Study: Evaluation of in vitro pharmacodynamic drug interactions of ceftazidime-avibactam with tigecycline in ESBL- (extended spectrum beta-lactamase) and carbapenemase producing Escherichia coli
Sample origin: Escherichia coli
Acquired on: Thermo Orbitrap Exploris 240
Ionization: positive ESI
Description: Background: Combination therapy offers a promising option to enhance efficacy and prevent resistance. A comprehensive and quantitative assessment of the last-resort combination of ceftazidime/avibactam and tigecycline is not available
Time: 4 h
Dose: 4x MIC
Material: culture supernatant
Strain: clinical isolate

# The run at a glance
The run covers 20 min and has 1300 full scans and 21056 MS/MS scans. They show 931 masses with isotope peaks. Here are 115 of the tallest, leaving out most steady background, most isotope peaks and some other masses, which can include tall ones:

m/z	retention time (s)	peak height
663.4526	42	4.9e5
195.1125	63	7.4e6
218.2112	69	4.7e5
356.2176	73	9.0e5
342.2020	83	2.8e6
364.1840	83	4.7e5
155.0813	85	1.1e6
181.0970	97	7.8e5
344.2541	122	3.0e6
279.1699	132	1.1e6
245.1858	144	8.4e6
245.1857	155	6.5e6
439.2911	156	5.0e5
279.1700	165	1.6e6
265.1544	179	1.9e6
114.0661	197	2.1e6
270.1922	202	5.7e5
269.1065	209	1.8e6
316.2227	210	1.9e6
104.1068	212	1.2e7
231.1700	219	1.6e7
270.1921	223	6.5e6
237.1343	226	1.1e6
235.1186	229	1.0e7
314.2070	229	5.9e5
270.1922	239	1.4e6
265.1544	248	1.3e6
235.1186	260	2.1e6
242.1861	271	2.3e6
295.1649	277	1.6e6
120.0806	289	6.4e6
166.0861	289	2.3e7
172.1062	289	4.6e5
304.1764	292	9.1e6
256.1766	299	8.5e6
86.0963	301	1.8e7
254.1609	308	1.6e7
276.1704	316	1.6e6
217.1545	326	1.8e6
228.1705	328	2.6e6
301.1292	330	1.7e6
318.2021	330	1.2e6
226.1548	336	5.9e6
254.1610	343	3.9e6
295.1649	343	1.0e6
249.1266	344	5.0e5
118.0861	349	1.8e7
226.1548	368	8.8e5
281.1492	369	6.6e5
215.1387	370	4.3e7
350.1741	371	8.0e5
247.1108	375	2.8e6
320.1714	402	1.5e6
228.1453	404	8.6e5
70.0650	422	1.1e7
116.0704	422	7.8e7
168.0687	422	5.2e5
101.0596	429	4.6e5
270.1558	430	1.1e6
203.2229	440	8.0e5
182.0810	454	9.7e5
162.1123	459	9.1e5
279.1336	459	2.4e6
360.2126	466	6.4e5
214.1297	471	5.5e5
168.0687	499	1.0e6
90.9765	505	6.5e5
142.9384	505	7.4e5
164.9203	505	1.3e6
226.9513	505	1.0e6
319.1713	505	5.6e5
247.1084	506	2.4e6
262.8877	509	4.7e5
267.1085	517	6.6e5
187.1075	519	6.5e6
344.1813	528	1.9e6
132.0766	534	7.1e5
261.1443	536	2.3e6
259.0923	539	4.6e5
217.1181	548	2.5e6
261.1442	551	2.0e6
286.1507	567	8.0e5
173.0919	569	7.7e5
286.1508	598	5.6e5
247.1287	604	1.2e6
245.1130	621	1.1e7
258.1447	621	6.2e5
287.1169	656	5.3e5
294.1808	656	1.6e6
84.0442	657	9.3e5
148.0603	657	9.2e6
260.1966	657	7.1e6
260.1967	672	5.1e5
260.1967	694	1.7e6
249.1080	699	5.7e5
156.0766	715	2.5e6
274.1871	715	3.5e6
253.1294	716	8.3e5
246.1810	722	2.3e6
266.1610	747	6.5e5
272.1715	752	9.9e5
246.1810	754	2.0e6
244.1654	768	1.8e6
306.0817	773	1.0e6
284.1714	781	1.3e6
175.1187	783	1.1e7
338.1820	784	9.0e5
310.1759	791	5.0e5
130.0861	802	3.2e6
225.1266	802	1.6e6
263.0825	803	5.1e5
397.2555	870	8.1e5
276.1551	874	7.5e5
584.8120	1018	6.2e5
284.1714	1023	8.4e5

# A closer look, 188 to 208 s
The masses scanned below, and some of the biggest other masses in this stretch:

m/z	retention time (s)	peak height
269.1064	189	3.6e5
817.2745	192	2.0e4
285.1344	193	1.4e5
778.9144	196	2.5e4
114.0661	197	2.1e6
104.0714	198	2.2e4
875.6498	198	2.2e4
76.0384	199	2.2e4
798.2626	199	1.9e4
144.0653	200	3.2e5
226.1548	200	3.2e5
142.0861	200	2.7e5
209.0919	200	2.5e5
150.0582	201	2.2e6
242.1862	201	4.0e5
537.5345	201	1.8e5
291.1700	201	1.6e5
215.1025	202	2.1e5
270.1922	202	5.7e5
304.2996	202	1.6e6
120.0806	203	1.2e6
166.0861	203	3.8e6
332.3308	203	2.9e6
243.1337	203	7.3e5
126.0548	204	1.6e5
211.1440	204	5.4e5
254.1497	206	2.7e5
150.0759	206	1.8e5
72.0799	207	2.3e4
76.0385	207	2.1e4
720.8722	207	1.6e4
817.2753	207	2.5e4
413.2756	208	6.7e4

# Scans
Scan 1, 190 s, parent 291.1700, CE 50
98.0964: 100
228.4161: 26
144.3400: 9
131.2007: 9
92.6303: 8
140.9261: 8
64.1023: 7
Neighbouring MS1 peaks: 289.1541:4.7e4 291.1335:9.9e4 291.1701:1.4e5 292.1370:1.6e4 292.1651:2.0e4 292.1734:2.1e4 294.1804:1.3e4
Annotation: [M+H]+ of C16H22N2O3; best candidate, uncertain: ethyl piperidinoacetylaminobenzoate, CCOC(=O)c1ccc(NC(=O)CN2CCCCC2)cc1. Class: Benzene and substituted derivatives. A better scan would help confirm this.
Candidates for C16H22N2O3 [M+H]+, with the chance of each:
ethyl piperidinoacetylaminobenzoate, CCOC(=O)c1ccc(NC(=O)CN2CCCCC2)cc1, p=0.58
CN1CCCCC1C(=O)NC(Cc1ccccc1)C(=O)O, p=0.05
something else, p=0.37
Peak assignments:
98.0964 C6H12N+

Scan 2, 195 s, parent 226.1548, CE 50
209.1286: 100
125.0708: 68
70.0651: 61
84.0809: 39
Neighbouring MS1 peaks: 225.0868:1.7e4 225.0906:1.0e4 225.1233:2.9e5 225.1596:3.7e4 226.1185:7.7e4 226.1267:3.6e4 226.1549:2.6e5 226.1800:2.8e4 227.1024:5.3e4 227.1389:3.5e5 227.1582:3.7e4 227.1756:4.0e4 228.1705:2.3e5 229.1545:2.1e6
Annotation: C11H20N3O2+; most likely C11H19N3O2 as [M+H]+. No structure assigned. Class: Carboxylic acids and derivatives.
Peak assignments:
70.0651 C4H8N+
84.0809 C5H10N+
125.0708 C6H9N2O+
209.1286 C11H17N2O2+ (loss of NH3)

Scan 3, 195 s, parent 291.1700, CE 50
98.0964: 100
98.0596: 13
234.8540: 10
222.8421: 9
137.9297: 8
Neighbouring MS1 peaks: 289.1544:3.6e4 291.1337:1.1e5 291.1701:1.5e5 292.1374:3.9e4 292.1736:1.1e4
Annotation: Ion formula probably C16H23N2O3+.
Candidates for C16H22N2O3 [M+H]+, with the chance of each:
ethyl piperidinoacetylaminobenzoate, CCOC(=O)c1ccc(NC(=O)CN2CCCCC2)cc1, p=0.30
something else, p=0.70
Peak assignments:
98.0596 C5H8NO+
98.0964 C6H12N+

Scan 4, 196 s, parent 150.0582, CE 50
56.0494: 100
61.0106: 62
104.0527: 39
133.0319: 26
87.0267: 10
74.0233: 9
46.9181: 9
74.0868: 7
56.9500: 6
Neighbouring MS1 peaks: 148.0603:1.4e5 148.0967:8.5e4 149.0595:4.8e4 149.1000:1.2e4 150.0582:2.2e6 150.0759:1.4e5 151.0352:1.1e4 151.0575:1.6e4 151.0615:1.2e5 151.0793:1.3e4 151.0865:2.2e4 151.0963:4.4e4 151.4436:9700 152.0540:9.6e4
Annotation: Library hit: Methionine; C5H11NO2S; [M+H]+; CSCCC(N)C(=O)O. Belongs to Carboxylic acids and derivatives.
Peak assignments:
56.0494 C3H6N+ (loss of C2H6O2S)
61.0106 C2H5S+ (loss of C3H7NO2)
74.0233 C2H4NO2+ (loss of C3H8S)
87.0267 C4H7S+ (loss of CH5NO2)
104.0527 C4H10NS+ (loss of CH2O2)
133.0319 C5H9O2S+ (loss of NH3)

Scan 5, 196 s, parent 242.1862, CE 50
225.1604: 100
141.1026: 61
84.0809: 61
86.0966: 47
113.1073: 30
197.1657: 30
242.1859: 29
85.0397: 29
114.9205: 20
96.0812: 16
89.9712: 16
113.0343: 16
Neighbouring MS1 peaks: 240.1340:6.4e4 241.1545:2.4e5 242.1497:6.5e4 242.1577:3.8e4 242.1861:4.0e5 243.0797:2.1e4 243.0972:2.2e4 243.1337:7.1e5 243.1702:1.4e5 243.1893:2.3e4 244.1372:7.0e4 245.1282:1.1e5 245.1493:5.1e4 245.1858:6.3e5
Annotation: C12H24N3O2+; most likely C12H23N3O2 as [M+H]+. No structure assigned.
Candidates for C12H23N3O2 [M+H]+, with the chance of each:
3-(4-aminobutyl)-6-(2-methylpropyl)piperazine-2,5-dione, CC(C)CC1NC(=O)C(CCCCN)NC1=O, p=0.34
3-(4-aminobutyl)-6-[(2S)-butan-2-yl]piperazine-2,5-dione, CCC(C)C1NC(=O)C(CCCCN)NC1=O (in silico), p=0.12
something else, p=0.54
Peak assignments:
84.0809 C5H10N+
85.0397 C3H5N2O+
86.0966 C5H12N+
96.0812 C6H10N+
113.0343 C4H5N2O2+
113.1073 C6H13N2+
141.1026 C7H13N2O+
197.1657 C11H21N2O+ (loss of CH3NO)
225.1604 C12H21N2O2+ (loss of NH3)
242.1859 C12H24N3O2+ precursor

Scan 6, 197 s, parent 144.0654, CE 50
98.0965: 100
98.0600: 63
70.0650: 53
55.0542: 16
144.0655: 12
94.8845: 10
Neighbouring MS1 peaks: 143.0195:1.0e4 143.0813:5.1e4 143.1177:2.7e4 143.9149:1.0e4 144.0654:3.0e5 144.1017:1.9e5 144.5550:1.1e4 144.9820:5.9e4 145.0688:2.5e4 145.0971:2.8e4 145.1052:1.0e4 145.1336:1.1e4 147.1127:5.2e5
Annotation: C6H10NO3+; most likely C6H9NO3 as [M+H]+. No structure assigned.
Candidates for C6H9NO3 [M+H]+, with the chance of each:
O=C1CCCC(C(=O)O)N1, p=0.09
[(2R)-1-methyl-5-oxopyrrolidin-2-yl] formate, CN1C(=O)CCC1OC=O, p=0.03
something else, p=0.88
Peak assignments:
55.0542 C4H7+ (loss of C2H3NO3)
70.0650 C4H8N+ (loss of C2H2O3)
98.0600 C5H8NO+ (loss of CH2O2)
144.0655 C6H10NO3+ precursor

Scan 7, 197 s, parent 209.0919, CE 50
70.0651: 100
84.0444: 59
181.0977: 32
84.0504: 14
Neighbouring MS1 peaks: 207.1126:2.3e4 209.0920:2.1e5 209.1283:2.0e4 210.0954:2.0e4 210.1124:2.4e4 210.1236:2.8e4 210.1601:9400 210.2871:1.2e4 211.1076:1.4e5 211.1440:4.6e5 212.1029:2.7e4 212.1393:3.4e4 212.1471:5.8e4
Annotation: Ion formula C10H13N2O3+; adduct and structure open. Class: Carboxylic acids and derivatives.
Candidates, with the chance of each:
1,7-diazatricyclo[7.3.0.03,7]dodecane-2,6,8-trione, O=C1C2CCC(=O)N2C(=O)C2CCCN12 as [M+H]+, p=0.21
Cyclo(Pro-Glu), O=C(O)CCC1NC(=O)C2CCCN2C1=O as [M+H-H2O]+, p=0.10
PyroGlu-Pro, O=C1CCC(C(=O)N2CCCC2C(=O)O)N1 as [M+H-H2O]+, p=0.06
something else, p=0.63
Peak assignments:
70.0651 C4H8N+
84.0444 C4H6NO+
181.0977 C9H13N2O2+ (loss of CO)

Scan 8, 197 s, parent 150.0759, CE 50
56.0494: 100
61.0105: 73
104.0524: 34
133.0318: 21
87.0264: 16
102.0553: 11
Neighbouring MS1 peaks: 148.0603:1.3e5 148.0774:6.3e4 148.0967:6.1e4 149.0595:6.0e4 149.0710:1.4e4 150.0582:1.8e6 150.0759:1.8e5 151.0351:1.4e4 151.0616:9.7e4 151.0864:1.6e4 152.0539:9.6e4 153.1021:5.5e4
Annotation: C5H12NO4+; most likely C5H11NO4 as [M+H]+. No structure assigned. Much of the strong signal is not assigned to this ion. The spectrum may be mixed.

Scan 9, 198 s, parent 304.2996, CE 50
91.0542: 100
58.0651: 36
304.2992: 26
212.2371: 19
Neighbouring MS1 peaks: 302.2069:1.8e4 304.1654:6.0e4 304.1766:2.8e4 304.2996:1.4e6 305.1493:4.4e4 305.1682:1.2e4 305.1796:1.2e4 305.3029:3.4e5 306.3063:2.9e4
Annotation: Ion formula C21H38N+; adduct and structure open. Class: Benzene and substituted derivatives.
Peak assignments:
58.0651 C3H8N+
91.0542 C7H7+
212.2371 C14H30N+ (loss of C7H8)
304.2992 C21H38N+ precursor

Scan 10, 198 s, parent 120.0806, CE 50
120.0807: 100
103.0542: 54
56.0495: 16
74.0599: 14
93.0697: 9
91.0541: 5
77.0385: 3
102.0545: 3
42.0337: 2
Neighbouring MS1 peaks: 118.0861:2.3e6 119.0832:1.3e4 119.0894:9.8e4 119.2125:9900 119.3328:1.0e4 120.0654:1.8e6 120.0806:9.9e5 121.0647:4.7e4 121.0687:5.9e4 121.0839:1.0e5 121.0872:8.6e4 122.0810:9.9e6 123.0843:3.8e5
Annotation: Ion formula C8H10N+; adduct and structure open. May be an in-source fragment.
Peak assignments:
42.0337 C2H4N+ (loss of C6H6)
56.0495 C3H6N+ (loss of C5H4)
77.0385 C6H5+ (loss of C2H5N)
91.0541 C7H7+ (loss of CH3N)
93.0697 C7H9+ (loss of HCN)
103.0542 C8H7+ (loss of NH3)
120.0807 C8H10N+ precursor

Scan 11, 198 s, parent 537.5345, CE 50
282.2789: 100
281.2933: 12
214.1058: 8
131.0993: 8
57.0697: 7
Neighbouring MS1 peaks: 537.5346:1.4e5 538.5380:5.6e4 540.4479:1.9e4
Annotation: Ion formula C34H69N2O2+; adduct and structure open. Class: Fatty Acyls.
Peak assignments:
57.0697 C4H9+
282.2789 C18H36NO+

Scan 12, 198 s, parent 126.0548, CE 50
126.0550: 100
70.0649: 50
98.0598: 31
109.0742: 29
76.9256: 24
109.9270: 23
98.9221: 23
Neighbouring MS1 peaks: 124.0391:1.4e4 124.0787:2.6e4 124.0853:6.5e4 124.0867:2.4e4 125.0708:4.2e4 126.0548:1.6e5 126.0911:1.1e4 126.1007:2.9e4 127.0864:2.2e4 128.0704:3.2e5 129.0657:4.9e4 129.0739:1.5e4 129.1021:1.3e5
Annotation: Ion formula C6H8NO2+; adduct and structure open. A better scan would help confirm this.

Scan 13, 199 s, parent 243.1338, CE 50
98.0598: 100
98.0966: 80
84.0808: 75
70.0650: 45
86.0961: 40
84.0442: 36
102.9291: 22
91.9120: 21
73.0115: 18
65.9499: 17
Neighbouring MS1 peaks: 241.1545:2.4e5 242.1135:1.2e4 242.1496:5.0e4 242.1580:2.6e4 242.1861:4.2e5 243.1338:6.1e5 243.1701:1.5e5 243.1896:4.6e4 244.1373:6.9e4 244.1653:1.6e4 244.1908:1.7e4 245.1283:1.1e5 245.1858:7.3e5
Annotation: Ion formula C11H19N2O4+; adduct and structure open.
Peak assignments:
70.0650 C4H8N+
84.0442 C4H6NO+
84.0808 C5H10N+
86.0961 C5H12N+
98.0598 C5H8NO+
98.0966 C6H12N+

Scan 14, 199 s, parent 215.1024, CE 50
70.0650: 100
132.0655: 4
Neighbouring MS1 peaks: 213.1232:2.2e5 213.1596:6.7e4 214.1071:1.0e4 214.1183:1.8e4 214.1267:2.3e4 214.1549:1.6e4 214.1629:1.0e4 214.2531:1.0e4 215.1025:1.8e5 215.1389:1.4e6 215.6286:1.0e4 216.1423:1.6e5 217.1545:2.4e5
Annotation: C9H15N2O4+; most likely C9H14N2O4 as [M+H]+. No structure assigned. Class: Carboxylic acids and derivatives. The spectrum may be mixed.
Peak assignments:
70.0650 C4H8N+

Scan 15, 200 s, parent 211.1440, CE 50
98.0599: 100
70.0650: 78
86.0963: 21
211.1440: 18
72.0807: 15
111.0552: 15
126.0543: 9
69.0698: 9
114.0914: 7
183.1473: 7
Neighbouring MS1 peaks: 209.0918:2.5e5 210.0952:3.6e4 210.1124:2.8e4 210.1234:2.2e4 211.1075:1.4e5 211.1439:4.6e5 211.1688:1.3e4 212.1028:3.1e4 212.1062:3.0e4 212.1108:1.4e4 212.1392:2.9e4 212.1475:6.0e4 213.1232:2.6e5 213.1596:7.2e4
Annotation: Ion formula C11H19N2O2+; adduct and structure open. Class: Carboxylic acids and derivatives.
Peak assignments:
69.0698 C5H9+
70.0650 C4H8N+
72.0807 C4H10N+
86.0963 C5H12N+
98.0599 C5H8NO+
111.0552 C5H7N2O+
114.0914 C6H12NO+ (loss of C5H7NO)
126.0543 C6H8NO2+ (loss of C5H11N)
211.1440 C11H19N2O2+ precursor

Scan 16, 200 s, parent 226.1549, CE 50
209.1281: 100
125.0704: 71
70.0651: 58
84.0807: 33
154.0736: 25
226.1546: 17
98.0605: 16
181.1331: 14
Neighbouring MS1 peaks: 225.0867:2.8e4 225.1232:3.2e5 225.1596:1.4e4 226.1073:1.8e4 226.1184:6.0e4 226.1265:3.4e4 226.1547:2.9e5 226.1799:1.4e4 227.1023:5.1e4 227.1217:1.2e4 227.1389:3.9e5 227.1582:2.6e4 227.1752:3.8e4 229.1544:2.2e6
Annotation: Ion formula C11H20N3O2+; adduct and structure open. Class: Carboxylic acids and derivatives.
Peak assignments:
70.0651 C4H8N+
84.0807 C5H10N+
98.0605 C5H8NO+
125.0704 C6H9N2O+
154.0736 C7H10N2O2+•
181.1331 C10H17N2O+ (loss of CH3NO)
209.1281 C11H17N2O2+ (loss of NH3)
226.1546 C11H20N3O2+ precursor

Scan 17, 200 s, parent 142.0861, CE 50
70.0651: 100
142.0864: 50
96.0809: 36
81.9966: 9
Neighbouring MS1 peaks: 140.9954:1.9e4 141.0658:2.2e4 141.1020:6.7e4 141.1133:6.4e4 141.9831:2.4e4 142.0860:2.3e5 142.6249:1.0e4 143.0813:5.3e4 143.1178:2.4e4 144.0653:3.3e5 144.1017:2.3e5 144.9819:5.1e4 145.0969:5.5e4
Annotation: Ion formula C7H12NO2+; adduct and structure open.
Peak assignments:
70.0651 C4H8N+ (loss of C3H4O2)
96.0809 C6H10N+ (loss of CH2O2)
142.0864 C7H12NO2+ precursor

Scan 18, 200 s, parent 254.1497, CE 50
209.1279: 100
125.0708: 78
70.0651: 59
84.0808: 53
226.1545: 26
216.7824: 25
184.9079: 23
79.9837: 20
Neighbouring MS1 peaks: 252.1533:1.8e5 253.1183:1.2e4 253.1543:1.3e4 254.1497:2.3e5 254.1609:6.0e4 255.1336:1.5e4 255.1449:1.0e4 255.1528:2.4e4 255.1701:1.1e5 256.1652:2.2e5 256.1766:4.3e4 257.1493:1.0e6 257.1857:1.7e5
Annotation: Ion formula C12H20N3O3+; adduct and structure open. Class: Carboxylic acids and derivatives.
Peak assignments:
70.0651 C4H8N+
84.0808 C5H10N+
125.0708 C6H9N2O+
209.1279 C11H17N2O2+ (loss of CH3NO)
226.1545 C11H20N3O2+ (loss of CO)

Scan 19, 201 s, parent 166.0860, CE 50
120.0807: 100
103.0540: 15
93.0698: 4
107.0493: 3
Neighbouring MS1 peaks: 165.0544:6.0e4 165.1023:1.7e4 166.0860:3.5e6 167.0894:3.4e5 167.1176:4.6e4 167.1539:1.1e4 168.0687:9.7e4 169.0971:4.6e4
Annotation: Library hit: Phenylalanine; C9H11NO2; [M+H]+; NC(Cc1ccccc1)C(=O)O. (Carboxylic acids and derivatives).
Peak assignments:
93.0698 C7H9+ (loss of C2H3NO2)
103.0540 C8H7+ (loss of CH5NO2)
107.0493 C7H7O+ (loss of C2H5NO)
120.0807 C8H10N+ (loss of CH2O2)

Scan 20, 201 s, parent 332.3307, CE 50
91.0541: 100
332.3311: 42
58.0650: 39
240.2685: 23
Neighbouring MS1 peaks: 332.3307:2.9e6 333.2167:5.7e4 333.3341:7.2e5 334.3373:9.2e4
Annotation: Benzyl-dimethyl-tetradecylammonium, CCCCCCCCCCCCCC[N+](C)(C)Cc1ccccc1 or a close isomer (C23H42N, [M]+). Class: Benzene and substituted derivatives.
Peak assignments:
58.0650 C3H8N+
91.0541 C7H7+
240.2685 C16H34N+ (loss of C7H8)
332.3311 C23H42N+ precursor

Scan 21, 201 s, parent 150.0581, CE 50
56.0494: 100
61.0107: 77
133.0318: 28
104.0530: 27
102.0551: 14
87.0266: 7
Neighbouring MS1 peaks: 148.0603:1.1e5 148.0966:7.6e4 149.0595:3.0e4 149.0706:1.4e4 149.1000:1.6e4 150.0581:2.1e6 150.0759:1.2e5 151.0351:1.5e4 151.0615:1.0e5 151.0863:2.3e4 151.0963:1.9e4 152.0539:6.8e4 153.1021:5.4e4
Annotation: [M+H]+ of Methionine (C5H11NO2S); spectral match. C(CSC)C(N)C(=O)O. Compound class: Carboxylic acids and derivatives.
Peak assignments:
56.0494 C3H6N+ (loss of C2H6O2S)
61.0107 C2H5S+ (loss of C3H7NO2)
102.0551 C4H8NO2+ (loss of CH4S)
104.0530 C4H10NS+ (loss of CH2O2)
133.0318 C5H9O2S+ (loss of NH3)

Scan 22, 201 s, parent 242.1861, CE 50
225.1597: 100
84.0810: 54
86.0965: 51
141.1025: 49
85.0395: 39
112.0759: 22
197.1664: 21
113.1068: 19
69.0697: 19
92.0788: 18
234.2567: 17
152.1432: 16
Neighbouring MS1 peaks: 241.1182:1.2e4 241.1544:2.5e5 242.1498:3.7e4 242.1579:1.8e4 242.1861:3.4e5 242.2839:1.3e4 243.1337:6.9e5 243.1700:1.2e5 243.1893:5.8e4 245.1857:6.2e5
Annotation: C12H24N3O2+; most likely C12H23N3O2 as [M+H]+. No structure assigned.
Candidates for C12H23N3O2 [M+H]+, with the chance of each:
3-(4-aminobutyl)-6-(2-methylpropyl)piperazine-2,5-dione, CC(C)CC1NC(=O)C(CCCCN)NC1=O, p=0.34
3-(4-aminobutyl)-6-[(2S)-butan-2-yl]piperazine-2,5-dione, CCC(C)C1NC(=O)C(CCCCN)NC1=O (in silico), p=0.12
something else, p=0.54
Peak assignments:
69.0697 C5H9+
84.0810 C5H10N+
85.0395 C3H5N2O+
86.0965 C5H12N+
112.0759 C6H10NO+
113.1068 C6H13N2+
141.1025 C7H13N2O+
152.1432 C10H18N+ (loss of C2H6N2O2)
225.1597 C12H21N2O2+ (loss of NH3)

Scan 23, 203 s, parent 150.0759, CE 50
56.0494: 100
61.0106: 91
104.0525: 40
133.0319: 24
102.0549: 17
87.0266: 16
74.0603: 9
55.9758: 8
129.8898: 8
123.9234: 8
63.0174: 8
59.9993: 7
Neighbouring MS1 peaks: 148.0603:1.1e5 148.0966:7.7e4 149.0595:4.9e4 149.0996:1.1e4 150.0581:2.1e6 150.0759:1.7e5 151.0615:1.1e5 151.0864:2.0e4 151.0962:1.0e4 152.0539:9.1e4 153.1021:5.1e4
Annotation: C5H12NO4+; most likely C5H11NO4 as [M+H]+. No structure assigned. Much of the strong signal is not assigned to this ion. The spectrum may be mixed.

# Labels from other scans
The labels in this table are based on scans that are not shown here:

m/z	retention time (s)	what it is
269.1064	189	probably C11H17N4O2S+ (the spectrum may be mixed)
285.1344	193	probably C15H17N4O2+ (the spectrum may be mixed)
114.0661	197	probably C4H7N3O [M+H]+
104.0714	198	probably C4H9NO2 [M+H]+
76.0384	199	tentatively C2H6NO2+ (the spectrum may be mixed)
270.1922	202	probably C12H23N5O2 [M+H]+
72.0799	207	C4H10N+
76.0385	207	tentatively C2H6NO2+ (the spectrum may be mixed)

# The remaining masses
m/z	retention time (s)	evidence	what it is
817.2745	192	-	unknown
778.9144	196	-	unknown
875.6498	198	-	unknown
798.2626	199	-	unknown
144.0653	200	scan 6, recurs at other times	probably C6H9NO3 [M+H]+ (perhaps background, or a peak's tail)
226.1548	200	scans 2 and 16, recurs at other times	probably C11H19N3O2 [M+H]+ (perhaps background, or a peak's tail)
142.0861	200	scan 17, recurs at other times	C7H12NO2+ (perhaps background, or a peak's tail)
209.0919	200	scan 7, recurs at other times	C10H13N2O3+ (perhaps background, or a peak's tail)
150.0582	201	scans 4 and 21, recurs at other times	putatively Methionine, C5H11NO2S [M+H]+ (perhaps background, or a peak's tail)
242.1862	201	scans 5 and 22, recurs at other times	probably C12H23N3O2 [M+H]+ (perhaps background, or a peak's tail)
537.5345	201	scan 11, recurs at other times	C34H69N2O2+ (perhaps background, or a peak's tail)
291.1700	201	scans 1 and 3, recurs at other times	tentatively ethyl piperidinoacetylaminobenzoate, C16H22N2O3 [M+H]+ (perhaps background, or a peak's tail)
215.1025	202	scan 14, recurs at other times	probably C9H14N2O4 [M+H]+ (the spectrum may be mixed) (perhaps background, or a peak's tail)
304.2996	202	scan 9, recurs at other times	C21H38N+ (perhaps background, or a peak's tail)
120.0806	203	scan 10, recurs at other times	C8H10N+ (perhaps background, or a peak's tail)
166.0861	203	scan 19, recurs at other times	putatively Phenylalanine, C9H11NO2 [M+H]+ (perhaps background, or a peak's tail)
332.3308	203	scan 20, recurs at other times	Benzyl-dimethyl-tetradecylammonium or an isomer, C23H42N [M]+, usually a lab contaminant (perhaps background, or a peak's tail)
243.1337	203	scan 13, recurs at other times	C11H19N2O4+ (perhaps background, or a peak's tail)
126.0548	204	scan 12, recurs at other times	probably C6H8NO2+ (perhaps background, or a peak's tail)
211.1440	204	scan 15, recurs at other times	C11H19N2O2+ (perhaps background, or a peak's tail)
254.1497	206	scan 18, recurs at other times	C12H20N3O3+ (perhaps background, or a peak's tail)
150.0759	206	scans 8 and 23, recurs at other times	probably C5H11NO4 [M+H]+ (the spectrum may be mixed) (perhaps background, or a peak's tail)
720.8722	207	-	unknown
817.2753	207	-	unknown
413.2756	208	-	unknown